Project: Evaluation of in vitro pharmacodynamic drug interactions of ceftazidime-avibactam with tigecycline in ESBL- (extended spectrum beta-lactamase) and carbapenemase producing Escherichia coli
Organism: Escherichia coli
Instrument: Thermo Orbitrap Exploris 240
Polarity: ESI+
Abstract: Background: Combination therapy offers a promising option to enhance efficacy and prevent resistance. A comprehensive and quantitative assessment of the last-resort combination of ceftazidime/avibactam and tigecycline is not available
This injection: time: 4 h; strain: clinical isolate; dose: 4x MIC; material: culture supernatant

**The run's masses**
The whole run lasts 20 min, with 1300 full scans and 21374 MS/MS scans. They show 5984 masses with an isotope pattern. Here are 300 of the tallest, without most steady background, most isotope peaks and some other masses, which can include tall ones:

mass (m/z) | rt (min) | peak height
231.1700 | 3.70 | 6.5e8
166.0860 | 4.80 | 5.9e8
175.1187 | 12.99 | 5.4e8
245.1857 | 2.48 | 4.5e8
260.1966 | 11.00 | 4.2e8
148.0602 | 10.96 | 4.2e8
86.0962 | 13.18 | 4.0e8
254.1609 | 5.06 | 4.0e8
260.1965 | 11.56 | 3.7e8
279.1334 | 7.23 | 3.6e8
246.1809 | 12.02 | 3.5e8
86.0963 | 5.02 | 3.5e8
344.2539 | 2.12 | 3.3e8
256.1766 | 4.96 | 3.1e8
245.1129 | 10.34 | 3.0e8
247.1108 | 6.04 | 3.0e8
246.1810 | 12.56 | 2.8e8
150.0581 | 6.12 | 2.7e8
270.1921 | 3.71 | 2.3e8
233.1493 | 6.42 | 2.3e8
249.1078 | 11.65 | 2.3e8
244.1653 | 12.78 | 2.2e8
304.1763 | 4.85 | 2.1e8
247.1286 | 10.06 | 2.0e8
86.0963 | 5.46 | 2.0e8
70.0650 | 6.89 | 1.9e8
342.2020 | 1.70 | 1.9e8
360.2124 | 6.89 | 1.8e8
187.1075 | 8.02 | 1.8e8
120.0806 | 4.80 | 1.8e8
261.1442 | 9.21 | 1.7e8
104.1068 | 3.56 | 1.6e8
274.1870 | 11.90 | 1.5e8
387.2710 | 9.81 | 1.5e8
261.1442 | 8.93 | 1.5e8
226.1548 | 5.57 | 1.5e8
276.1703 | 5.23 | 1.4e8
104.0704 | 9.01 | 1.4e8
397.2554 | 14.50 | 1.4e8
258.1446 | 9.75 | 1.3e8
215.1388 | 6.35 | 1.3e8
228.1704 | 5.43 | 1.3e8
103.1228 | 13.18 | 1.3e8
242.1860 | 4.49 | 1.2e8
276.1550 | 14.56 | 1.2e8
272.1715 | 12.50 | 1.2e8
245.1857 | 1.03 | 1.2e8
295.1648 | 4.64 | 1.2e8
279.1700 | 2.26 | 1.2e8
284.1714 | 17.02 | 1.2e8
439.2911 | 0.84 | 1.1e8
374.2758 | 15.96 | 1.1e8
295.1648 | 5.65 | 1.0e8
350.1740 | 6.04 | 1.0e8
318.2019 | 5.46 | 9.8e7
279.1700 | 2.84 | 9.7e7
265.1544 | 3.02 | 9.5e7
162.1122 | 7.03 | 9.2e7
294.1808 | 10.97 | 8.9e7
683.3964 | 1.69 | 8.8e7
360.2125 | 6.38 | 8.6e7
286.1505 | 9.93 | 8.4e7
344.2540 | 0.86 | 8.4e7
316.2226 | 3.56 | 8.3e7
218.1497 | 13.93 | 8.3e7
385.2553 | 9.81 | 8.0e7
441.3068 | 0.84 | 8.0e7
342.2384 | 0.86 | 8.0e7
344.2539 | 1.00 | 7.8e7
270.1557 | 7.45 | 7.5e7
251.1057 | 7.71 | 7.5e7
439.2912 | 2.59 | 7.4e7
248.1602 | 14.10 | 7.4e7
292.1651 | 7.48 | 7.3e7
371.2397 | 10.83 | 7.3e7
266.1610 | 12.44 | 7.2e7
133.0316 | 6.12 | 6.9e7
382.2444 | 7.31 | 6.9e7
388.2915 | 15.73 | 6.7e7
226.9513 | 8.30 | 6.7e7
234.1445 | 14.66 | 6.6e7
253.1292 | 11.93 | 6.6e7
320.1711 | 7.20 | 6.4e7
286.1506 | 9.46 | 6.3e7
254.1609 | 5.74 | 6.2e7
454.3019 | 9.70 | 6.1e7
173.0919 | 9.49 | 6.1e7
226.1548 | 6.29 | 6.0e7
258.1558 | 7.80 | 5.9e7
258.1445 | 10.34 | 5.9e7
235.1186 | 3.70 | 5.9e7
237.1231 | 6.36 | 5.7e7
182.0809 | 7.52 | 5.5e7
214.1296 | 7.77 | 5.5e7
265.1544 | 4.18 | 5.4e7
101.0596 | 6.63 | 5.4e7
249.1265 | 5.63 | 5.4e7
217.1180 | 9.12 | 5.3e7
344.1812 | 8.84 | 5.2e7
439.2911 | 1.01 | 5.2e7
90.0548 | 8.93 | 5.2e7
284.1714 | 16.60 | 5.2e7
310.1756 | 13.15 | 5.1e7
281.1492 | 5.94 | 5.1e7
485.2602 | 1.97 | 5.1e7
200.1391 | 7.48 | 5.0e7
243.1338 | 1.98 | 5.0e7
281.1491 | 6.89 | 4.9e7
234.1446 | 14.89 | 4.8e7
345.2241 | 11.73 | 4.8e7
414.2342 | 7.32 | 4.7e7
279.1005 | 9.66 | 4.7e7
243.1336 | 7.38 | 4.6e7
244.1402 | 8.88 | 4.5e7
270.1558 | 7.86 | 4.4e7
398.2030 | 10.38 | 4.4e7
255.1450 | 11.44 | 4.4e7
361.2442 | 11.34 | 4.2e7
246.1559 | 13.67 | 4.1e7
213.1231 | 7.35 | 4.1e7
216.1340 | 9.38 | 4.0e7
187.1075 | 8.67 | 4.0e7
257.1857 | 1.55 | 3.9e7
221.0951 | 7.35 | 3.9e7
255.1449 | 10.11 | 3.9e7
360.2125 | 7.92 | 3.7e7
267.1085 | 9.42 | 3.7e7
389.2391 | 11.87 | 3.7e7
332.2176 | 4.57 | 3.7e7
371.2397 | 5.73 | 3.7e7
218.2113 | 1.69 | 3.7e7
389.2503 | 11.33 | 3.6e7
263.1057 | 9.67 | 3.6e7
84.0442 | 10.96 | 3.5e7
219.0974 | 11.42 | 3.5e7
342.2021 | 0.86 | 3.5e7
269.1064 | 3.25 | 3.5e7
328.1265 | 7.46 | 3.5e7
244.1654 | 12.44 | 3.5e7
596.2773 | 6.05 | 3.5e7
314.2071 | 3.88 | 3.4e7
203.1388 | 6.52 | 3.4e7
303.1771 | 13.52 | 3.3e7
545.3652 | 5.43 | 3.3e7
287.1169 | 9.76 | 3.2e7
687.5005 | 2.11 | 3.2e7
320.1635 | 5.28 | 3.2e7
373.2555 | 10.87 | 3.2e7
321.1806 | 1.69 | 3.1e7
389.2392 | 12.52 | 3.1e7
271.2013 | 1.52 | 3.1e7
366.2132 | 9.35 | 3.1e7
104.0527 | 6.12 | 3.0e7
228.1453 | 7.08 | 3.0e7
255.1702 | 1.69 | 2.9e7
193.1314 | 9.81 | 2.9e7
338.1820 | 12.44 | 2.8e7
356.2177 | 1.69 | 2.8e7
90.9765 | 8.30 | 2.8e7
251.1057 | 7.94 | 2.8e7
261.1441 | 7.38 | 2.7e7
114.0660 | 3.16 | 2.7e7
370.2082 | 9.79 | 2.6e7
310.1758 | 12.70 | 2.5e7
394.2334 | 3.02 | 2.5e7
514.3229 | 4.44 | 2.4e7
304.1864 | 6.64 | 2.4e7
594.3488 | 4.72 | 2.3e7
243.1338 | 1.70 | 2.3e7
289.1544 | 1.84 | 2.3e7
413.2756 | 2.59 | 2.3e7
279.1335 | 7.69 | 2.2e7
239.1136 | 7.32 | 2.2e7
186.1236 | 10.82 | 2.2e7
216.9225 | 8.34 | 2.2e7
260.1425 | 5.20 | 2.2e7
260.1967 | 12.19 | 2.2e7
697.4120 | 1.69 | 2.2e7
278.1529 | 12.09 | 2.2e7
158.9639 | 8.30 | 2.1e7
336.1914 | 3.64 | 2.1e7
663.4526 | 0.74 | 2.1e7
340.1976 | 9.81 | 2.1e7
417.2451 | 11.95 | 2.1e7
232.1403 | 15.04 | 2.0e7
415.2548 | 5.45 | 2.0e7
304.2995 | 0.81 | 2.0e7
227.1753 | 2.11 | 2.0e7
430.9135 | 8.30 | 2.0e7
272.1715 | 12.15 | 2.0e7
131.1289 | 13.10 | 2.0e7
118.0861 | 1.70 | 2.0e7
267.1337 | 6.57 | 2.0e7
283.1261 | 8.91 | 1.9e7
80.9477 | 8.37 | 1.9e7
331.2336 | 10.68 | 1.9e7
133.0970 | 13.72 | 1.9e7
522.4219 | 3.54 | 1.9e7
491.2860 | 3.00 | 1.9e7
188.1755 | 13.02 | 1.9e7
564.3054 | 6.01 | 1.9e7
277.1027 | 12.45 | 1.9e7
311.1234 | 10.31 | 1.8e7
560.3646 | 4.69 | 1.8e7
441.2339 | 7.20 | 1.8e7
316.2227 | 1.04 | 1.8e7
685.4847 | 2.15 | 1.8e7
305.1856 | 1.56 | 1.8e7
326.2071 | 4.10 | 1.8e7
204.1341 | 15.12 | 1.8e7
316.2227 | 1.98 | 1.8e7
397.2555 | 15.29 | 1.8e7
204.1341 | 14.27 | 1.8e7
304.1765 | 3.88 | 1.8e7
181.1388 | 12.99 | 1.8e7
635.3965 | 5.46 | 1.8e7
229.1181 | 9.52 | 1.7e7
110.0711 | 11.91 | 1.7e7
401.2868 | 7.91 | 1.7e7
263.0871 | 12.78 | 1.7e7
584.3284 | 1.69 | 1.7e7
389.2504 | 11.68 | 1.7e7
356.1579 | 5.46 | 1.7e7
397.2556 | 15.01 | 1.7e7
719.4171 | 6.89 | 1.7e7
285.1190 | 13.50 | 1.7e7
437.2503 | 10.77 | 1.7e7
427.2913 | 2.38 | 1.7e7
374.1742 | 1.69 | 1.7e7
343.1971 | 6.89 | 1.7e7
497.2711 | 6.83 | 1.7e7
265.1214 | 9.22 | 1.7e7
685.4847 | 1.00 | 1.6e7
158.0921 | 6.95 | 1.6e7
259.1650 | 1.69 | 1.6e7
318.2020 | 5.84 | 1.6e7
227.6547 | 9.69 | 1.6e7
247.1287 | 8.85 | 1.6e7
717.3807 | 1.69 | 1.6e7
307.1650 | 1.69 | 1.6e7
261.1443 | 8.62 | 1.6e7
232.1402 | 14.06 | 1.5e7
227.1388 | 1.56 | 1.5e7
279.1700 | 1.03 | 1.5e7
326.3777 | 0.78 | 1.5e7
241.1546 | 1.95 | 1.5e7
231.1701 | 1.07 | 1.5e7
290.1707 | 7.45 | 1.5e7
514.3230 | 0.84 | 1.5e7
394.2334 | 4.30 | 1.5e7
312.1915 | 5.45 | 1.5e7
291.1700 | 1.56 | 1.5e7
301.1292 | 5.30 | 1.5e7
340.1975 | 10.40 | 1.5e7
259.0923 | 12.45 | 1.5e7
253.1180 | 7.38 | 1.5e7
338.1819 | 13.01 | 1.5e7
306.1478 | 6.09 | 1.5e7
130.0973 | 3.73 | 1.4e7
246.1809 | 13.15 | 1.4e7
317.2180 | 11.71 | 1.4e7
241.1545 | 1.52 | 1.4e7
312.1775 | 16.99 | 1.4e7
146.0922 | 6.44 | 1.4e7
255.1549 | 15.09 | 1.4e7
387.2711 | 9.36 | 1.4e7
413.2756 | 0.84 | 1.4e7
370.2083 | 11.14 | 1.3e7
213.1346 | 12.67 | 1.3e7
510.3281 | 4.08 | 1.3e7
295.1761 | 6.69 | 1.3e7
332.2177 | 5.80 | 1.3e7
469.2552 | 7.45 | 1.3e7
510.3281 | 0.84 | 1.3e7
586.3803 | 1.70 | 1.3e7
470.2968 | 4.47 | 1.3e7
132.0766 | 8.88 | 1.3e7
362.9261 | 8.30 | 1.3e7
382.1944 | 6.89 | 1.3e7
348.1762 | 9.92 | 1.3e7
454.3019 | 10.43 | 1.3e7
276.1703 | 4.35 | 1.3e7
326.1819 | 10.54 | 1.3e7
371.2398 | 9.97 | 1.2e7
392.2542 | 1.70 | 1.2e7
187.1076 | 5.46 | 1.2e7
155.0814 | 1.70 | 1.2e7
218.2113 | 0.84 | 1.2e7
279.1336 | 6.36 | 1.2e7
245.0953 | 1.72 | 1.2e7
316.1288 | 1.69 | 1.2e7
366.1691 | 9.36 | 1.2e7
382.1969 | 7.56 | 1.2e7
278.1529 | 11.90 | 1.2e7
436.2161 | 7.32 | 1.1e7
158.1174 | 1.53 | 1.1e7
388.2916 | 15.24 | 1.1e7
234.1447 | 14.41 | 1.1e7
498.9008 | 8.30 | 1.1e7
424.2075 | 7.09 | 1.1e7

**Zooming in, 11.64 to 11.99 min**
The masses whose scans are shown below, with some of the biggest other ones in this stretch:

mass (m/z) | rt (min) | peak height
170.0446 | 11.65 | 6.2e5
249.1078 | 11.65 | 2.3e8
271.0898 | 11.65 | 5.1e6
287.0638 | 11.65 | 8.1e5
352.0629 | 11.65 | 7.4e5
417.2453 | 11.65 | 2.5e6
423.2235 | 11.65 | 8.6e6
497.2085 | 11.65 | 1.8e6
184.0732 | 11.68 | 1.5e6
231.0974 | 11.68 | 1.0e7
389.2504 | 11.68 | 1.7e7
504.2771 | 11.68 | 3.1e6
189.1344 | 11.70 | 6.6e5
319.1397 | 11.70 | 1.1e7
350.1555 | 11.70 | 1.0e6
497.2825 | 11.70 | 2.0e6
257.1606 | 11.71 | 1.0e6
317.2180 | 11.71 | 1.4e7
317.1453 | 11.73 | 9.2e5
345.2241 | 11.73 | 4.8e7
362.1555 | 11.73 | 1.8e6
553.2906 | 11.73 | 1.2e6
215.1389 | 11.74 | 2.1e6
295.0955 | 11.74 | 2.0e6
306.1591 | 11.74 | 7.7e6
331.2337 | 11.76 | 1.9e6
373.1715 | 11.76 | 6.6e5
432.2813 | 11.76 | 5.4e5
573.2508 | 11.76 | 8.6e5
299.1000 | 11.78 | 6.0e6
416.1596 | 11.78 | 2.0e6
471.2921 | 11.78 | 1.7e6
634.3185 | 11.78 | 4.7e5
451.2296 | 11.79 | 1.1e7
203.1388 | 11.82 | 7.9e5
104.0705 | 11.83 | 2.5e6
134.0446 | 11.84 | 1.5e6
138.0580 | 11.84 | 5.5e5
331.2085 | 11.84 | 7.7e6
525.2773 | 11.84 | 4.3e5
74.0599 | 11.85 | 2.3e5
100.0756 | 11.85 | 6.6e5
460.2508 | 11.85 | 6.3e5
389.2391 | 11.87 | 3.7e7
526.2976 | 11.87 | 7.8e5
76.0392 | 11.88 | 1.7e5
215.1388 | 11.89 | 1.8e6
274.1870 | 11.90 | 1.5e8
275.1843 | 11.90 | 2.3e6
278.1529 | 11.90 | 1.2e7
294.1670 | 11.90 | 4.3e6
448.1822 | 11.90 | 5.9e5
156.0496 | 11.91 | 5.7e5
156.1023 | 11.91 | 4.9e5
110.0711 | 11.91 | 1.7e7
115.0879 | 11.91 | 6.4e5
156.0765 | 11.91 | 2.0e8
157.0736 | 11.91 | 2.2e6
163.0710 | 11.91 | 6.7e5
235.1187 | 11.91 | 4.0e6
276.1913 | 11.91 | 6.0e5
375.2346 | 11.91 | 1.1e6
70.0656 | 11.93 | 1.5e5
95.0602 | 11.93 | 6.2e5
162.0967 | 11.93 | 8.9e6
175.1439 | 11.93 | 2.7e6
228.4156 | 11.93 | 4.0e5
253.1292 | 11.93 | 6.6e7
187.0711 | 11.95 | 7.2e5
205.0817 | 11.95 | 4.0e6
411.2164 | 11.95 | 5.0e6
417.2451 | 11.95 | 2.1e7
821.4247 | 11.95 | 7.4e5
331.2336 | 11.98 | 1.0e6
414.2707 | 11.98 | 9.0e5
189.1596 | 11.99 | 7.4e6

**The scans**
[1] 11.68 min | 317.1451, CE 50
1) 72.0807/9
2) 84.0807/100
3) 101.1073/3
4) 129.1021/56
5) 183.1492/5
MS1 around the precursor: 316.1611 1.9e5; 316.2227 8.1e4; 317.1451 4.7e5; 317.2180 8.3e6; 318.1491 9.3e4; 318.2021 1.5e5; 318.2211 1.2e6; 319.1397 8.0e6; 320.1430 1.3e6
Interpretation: Ion formula C12H21N4O6+; adduct and structure open. Another ion of the same compound would help confirm this. (p = 0.92)

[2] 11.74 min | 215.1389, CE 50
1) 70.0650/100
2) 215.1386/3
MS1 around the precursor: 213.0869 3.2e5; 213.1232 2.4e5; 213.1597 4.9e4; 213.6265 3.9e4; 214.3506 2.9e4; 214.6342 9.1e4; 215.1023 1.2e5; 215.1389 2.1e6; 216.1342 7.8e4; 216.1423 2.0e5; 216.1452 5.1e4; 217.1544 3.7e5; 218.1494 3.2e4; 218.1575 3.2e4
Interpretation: [M+H]+ of C10H18N2O3; probably H-Pro-Val-OH, CC(C)C(NC(=O)C1CCCN1)C(=O)O or a near isomer. (p = 0.78)

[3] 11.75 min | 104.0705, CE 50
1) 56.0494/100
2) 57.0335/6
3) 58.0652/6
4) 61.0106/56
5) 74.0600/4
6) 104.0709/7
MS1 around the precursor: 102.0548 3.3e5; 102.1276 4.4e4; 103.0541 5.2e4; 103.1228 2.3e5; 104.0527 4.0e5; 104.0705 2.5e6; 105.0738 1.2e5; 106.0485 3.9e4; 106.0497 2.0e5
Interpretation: Ion C4H10NO2+, likely [M+H]+ of C4H9NO2; structure open. (p = 0.86).
Candidates for C4H9NO2 [M+H]+, with the chance of each: 0.11 (3-aminooxetan-3-yl)methanol, NC1(CO)COC1; 0.89 not listed

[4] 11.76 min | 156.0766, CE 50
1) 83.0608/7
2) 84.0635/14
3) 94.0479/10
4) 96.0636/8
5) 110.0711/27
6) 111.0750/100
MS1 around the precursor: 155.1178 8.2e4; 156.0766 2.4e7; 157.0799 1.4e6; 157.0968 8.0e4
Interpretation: Losses from the precursor: CH2O2 to 110.0711. Ion formula C6H10N3O2+; adduct and structure open. Some main peaks are unassigned, so the spectrum may be mixed.

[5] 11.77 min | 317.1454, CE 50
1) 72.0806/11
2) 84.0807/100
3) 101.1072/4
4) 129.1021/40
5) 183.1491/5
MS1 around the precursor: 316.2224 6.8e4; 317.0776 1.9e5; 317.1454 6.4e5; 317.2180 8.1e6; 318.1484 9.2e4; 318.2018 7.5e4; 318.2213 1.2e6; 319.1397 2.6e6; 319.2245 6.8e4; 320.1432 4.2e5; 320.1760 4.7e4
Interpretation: Fragments with one fitting formula: 129.1021 C6H13N2O+, 84.0807 C5H10N+, 72.0806 C4H10N+. Often a marker: 84.0807 (lysine or pipecolate immonium); isomers are possible. Ranked ion formulas (unconfirmed): C12H21N4O6+, score 0.84. If right, neutral C12H20N4O6, [M+H]+. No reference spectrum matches. The spectrum may be mixed.

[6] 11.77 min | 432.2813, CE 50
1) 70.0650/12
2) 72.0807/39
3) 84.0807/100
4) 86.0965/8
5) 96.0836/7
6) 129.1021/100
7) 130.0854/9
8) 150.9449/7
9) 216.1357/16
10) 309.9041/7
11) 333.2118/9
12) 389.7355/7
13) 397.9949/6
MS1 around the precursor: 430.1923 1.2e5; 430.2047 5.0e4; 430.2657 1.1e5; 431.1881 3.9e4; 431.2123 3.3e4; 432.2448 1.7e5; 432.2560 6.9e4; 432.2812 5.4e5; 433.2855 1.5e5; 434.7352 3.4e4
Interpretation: Ion C19H38N5O6+, likely [M+H]+ of C19H37N5O6; structure open. (p = 0.95)

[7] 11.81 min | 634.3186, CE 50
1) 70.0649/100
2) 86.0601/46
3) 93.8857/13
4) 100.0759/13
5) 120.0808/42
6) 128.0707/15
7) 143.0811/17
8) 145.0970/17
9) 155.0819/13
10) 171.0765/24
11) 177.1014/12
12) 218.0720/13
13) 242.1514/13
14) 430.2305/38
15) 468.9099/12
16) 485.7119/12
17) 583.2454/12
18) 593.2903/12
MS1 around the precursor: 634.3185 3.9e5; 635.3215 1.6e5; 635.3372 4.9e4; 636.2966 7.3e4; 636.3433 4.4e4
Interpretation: Fragment formulas: 120.0808 C8H10N+, 86.0601 C4H8NO+, 70.0649 C4H8N+. Ion C29H44N7O9+, likely [M+H]+ of C29H43N7O9; structure open. (p = 0.85)

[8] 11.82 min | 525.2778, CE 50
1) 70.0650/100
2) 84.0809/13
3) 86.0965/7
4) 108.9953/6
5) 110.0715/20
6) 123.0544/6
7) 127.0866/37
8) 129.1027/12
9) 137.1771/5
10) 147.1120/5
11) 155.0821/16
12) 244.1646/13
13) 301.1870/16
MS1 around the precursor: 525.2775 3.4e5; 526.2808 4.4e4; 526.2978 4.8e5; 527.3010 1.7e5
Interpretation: Assigned product ions: 127.0866 C6H11N2O+, 70.0650 C4H8N+. Ion C22H37N8O7+, likely [M+H]+ of C22H36N8O7; structure open. (p = 0.84) Likely class: Polypeptides.

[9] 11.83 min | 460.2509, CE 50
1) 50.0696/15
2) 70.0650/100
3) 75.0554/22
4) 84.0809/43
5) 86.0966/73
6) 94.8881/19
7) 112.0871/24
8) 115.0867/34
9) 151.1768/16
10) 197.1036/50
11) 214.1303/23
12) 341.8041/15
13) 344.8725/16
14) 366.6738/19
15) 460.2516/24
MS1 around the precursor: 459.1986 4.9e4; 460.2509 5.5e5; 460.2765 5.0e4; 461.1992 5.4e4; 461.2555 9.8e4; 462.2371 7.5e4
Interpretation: Ion C18H34N7O7+, likely [M+H]+ of C18H33N7O7; structure open. (p = 0.73)

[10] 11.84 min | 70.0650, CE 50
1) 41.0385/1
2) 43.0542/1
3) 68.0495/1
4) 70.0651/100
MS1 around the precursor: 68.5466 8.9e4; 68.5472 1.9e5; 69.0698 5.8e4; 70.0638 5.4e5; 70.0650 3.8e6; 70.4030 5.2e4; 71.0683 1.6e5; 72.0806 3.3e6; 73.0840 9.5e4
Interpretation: Losses from the precursor: HCN to 43.0542. Ion formula C4H8N+; adduct and structure open. May be an in-source fragment. (p = 0.99)

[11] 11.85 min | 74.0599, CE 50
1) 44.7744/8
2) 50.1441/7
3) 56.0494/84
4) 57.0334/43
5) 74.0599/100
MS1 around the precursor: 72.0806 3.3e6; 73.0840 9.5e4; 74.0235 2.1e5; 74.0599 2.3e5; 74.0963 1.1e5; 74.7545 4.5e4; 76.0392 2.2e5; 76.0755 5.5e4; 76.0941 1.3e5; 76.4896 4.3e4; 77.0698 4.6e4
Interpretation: Losses from the precursor: NH3 to 57.0334, H2O to 56.0494. Ion formula C3H8NO+; adduct and structure open. May be an in-source fragment. (p = 1.00) The spectrum may be mixed.

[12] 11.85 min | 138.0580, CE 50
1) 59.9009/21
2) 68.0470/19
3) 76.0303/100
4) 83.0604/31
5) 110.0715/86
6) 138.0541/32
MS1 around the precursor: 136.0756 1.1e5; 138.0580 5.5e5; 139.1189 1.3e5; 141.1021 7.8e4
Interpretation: No confident formula. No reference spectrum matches.

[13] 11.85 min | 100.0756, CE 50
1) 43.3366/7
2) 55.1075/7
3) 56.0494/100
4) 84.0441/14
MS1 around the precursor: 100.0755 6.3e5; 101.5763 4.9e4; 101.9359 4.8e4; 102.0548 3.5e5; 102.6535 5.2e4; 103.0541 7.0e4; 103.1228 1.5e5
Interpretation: Assigned product ions: 84.0441 C4H6NO+, 56.0494 C3H6N+. Ion formula C5H10NO+; adduct and structure open. (p = 0.99)

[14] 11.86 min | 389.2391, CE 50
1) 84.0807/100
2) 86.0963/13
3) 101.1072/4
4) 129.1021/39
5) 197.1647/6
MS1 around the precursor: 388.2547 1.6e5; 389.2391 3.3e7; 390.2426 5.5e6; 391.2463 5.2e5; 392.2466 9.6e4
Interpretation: Fragment formulas: 197.1647 C11H21N2O+, 129.1021 C6H13N2O+, 101.1072 C5H13N2+, 86.0963 C5H12N+, 84.0807 C5H10N+. Tentatively Lys-Ile-Glu, CCC(C)C(NC(=O)C(N)CCCCN)C(=O)NC(CCC(=O)O)C(=O)O or a related isomer (C17H32N4O6, [M+H]+). (p = 0.51). Likely class: Polypeptides.
Candidates for C17H32N4O6 [M+H]+, with the chance of each: 0.30 Lys-Ile-Glu, CCC(C)C(NC(=O)C(N)CCCCN)C(=O)NC(CCC(=O)O)C(=O)O; 0.11 Lys-Leu-Glu, CC(C)CC(NC(=O)C(N)CCCCN)C(=O)NC(CCC(=O)O)C(=O)O; 0.59 not listed

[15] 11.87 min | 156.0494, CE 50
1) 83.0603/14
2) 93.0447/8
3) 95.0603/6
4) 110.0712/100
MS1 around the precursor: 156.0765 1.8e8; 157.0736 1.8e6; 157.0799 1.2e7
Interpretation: No confident formula. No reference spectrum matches. The spectrum may be mixed.

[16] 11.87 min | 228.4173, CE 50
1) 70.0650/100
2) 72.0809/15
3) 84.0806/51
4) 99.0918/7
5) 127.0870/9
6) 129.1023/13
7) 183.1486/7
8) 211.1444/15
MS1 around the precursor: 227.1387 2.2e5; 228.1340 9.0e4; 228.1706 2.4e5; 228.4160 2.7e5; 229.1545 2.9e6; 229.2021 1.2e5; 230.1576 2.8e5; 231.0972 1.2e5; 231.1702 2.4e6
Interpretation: No confident formula. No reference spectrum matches. The spectrum may be mixed.

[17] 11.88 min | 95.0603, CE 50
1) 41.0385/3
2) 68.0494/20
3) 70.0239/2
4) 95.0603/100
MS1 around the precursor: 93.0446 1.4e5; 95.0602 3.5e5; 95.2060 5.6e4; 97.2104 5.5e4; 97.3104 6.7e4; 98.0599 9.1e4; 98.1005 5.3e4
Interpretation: Losses from the precursor: HCN to 68.0494. Ion C5H7N2+, likely [M+H]+ of C5H6N2; structure open. (p = 0.85).
Candidates for C5H6N2 [M+H]+, with the chance of each: 0.16 1-Vinylimidazole, C=Cn1ccnc1; 0.04 3-Pyridinamine, Nc1cccnc1; 0.80 not listed

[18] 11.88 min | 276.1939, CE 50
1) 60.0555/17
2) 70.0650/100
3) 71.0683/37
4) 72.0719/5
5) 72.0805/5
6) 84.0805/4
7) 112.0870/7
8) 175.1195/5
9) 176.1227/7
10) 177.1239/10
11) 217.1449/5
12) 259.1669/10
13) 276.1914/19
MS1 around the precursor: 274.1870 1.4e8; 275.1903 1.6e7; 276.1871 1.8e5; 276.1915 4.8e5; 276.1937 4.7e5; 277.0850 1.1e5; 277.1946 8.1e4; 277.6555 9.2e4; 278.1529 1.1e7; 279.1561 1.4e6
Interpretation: Ion C11H24N5O3+, likely [M+H]+ of C11H23N5O3; structure open. The selected precursor is its M+2 isotope peak. (p = 0.79) The spectrum may be mixed.

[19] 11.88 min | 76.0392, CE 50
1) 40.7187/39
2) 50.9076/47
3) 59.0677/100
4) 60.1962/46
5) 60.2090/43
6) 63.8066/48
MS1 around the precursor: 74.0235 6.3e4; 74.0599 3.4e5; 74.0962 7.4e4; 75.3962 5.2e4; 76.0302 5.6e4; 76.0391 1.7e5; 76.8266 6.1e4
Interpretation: Best ion formula, uncertain: C2H6NO2+. This scan alone may not settle the call. Some main peaks are unassigned, so the spectrum may be mixed.

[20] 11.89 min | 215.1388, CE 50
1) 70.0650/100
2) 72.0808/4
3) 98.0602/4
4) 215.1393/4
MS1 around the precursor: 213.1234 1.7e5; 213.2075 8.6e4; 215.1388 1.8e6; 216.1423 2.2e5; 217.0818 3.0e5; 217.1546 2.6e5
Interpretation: Fragments: 98.0602 C5H8NO+, 70.0650 C4H8N+. [M+H]+ of C10H18N2O3; probably H-Pro-Val-OH, CC(C)C(NC(=O)C1CCCN1)C(=O)O or a near isomer. (p = 0.77) Likely class: Carboxylic acids and derivatives.

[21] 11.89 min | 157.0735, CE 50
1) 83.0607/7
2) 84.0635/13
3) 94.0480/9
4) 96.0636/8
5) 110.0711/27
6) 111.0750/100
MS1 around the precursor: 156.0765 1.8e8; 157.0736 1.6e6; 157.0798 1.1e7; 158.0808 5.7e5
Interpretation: Fragments with one fitting formula: 110.0711 C5H8N3+, 83.0607 C4H7N2+. Often a marker: 110.0711 (histidine immonium); isomers are possible. No confident formula. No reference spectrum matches. The spectrum may be mixed.

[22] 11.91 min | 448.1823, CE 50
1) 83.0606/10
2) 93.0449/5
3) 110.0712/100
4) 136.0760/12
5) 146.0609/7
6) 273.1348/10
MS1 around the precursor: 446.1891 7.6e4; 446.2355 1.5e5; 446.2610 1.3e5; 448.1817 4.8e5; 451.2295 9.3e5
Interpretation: Tentatively NC(Cc1cnc[nH]1)C(=O)NC(Cc1ccc(O)cc1)C(=O)NC(CCC(=O)O)C(=O)O or a related isomer (C20H25N5O7, [M+H]+). (p = 0.68)

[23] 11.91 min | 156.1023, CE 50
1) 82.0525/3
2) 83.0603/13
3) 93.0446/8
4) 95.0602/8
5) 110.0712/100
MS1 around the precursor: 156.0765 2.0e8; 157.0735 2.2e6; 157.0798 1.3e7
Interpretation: Fragments with one fitting formula: 110.0712 C5H8N3+, 95.0602 C5H7N2+, 83.0603 C4H7N2+. Often a marker: 110.0712 (histidine immonium); isomers are possible. No confident formula. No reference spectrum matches. The spectrum may be mixed.

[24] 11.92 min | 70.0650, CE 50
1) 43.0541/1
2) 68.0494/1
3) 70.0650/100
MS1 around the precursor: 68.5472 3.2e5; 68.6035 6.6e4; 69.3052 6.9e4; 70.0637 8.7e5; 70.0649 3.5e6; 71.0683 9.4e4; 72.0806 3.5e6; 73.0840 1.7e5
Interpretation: Losses from the precursor: HCN to 43.0541. Ion formula C4H8N+; adduct and structure open. (p = 0.99)

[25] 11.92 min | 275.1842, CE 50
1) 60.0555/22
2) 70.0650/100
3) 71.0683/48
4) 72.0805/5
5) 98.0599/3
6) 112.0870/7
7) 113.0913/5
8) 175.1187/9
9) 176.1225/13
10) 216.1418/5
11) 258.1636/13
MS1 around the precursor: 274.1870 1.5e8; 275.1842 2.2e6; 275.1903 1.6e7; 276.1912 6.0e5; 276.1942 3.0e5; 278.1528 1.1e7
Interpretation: Fragments with one fitting formula: 112.0870 C5H10N3+, 72.0805 C4H10N+, 70.0650 C4H8N+. Often a marker: 70.0650 (proline immonium); isomers are possible. No confident formula. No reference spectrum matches. The spectrum may be mixed.

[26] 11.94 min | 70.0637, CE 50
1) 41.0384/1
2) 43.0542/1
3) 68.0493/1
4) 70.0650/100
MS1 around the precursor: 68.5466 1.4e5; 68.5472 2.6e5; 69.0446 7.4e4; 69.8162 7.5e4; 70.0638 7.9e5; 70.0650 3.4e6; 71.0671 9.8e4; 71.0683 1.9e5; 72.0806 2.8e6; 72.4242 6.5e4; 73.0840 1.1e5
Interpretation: Best ion formula, uncertain: C4H8N+. (p = 0.88)

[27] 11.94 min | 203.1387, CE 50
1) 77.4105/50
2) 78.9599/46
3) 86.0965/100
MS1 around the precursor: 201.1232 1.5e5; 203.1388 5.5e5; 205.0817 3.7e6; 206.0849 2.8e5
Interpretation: Ion C9H19N2O3+, likely [M+H]+ of C9H18N2O3; structure open. This scan alone may not settle the call. (p = 0.92).
Candidates for C9H18N2O3 [M+H]+, with the chance of each: 0.48 Ala-Leu, CC(C)CC(NC(=O)C(C)N)C(=O)O; 0.09 Ala-Ile, CCC(C)C(NC(=O)C(C)N)C(=O)O; 0.43 not listed

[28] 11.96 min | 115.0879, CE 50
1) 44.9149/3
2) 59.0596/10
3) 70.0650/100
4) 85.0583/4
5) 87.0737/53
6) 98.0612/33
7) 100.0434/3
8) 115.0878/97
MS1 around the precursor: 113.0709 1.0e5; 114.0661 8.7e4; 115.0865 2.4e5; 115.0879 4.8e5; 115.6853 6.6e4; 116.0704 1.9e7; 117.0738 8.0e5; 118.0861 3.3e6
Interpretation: Losses from the precursor: NH3 to 98.0612. Fragments with one fitting formula: 70.0650 C4H8N+. Often a marker: 70.0650 (proline immonium); isomers are possible. No confident formula. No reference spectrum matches.

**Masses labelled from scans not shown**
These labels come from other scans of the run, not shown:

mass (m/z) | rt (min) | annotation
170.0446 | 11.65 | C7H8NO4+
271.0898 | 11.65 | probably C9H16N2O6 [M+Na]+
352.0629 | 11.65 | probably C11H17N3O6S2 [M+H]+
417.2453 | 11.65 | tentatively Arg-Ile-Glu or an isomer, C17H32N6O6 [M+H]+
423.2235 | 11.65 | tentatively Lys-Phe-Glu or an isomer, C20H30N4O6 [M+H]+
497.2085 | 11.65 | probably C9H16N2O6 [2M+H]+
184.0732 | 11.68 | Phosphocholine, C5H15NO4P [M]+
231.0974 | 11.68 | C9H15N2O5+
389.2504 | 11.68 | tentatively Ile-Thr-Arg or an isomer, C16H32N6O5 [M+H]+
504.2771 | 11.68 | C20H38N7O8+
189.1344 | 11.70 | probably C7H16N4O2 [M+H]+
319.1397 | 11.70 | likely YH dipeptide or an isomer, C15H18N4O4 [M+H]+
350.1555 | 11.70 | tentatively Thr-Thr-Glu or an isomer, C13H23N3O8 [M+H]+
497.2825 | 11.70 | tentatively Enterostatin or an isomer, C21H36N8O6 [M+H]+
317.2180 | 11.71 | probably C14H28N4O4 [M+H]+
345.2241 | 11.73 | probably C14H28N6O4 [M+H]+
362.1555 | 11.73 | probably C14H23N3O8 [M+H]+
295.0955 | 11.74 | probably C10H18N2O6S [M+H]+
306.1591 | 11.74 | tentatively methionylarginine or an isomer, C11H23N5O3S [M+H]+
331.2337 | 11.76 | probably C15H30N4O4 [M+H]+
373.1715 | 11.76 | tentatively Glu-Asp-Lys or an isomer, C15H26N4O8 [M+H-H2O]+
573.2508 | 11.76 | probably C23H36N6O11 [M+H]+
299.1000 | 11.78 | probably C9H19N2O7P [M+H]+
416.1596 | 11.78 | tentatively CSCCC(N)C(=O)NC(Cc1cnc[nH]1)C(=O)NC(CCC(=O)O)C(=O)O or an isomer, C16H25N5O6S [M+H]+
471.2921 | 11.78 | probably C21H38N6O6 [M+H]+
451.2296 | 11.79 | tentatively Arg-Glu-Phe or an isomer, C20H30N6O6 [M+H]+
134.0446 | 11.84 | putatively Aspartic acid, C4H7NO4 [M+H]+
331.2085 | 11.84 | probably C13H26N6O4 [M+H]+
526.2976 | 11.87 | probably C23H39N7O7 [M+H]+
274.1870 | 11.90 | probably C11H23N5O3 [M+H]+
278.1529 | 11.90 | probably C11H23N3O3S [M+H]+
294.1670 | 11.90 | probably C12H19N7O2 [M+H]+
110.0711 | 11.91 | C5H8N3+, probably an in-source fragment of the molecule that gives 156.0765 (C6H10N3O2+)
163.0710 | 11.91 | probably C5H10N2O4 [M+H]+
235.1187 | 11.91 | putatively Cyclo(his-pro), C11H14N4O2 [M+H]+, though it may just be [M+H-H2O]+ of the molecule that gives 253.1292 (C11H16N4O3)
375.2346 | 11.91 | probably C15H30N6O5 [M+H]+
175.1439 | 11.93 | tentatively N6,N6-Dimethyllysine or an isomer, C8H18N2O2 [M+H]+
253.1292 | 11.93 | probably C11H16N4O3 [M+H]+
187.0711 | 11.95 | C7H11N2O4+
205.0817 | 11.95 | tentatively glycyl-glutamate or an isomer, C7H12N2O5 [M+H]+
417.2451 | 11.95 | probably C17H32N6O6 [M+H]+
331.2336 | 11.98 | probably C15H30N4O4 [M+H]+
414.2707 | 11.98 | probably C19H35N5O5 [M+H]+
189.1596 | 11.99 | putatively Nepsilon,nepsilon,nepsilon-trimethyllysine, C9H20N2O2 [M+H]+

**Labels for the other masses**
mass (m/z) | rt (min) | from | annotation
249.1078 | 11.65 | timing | probably [M+H]+ of the molecule that gives 271.0898 (C9H16N2O6)
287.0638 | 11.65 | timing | probably [M+K]+ of the molecule that gives 271.0898 (C9H16N2O6)
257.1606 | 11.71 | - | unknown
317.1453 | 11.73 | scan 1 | probably C12H21N4O6+
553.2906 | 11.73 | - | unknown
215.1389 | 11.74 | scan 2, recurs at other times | likely H-Pro-Val-OH or an isomer, C10H18N2O3 [M+H]+ (perhaps background, or a peak's tail)
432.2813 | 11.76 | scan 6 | probably C19H37N5O6 [M+H]+
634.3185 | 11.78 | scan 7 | probably C29H43N7O9 [M+H]+
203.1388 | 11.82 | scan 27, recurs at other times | probably C9H18N2O3 [M+H]+ (perhaps background, or a peak's tail)
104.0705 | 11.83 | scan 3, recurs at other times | probably C4H9NO2 [M+H]+ (perhaps background, or a peak's tail)
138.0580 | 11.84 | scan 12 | unknown
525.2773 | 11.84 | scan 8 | probably C22H36N8O7 [M+H]+
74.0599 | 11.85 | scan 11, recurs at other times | C3H8NO+ (the spectrum may be mixed) (perhaps background, or a peak's tail)
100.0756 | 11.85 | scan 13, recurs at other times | C5H10NO+ (perhaps background, or a peak's tail)
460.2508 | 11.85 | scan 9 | probably C18H33N7O7 [M+H]+
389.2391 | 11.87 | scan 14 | tentatively Lys-Ile-Glu or an isomer, C17H32N4O6 [M+H]+
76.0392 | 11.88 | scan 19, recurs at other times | tentatively C2H6NO2+ (the spectrum may be mixed) (perhaps background, or a peak's tail)
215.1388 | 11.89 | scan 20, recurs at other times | likely H-Pro-Val-OH or an isomer, C10H18N2O3 [M+H]+ (perhaps background, or a peak's tail)
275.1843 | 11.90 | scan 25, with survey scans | probably an isotope peak of 274.1870
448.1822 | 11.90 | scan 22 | tentatively NC(Cc1cnc[nH]1)C(=O)NC(Cc1ccc(O)cc1)C(=O)NC(CCC(=O)O)C(=O)O or an isomer, C20H25N5O7 [M+H]+
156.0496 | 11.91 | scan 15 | unknown
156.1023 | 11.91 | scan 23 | unknown
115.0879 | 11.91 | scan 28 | unknown
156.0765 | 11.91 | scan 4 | probably C6H10N3O2+ (the spectrum may be mixed)
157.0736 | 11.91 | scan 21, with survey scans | probably an isotope peak of 156.0765
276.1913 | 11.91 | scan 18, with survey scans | probably an isotope peak of 274.1870
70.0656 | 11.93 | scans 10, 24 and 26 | C4H8N+
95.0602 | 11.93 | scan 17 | probably C5H6N2 [M+H]+
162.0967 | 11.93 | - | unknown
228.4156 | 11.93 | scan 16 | unknown
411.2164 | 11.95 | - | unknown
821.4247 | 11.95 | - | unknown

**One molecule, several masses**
- At 11.65 min, 3 masses probably come from one molecule, C9H16N2O6: 271.0898 [M+Na]+, 249.1078 [M+H]+ and 287.0638 [M+K]+.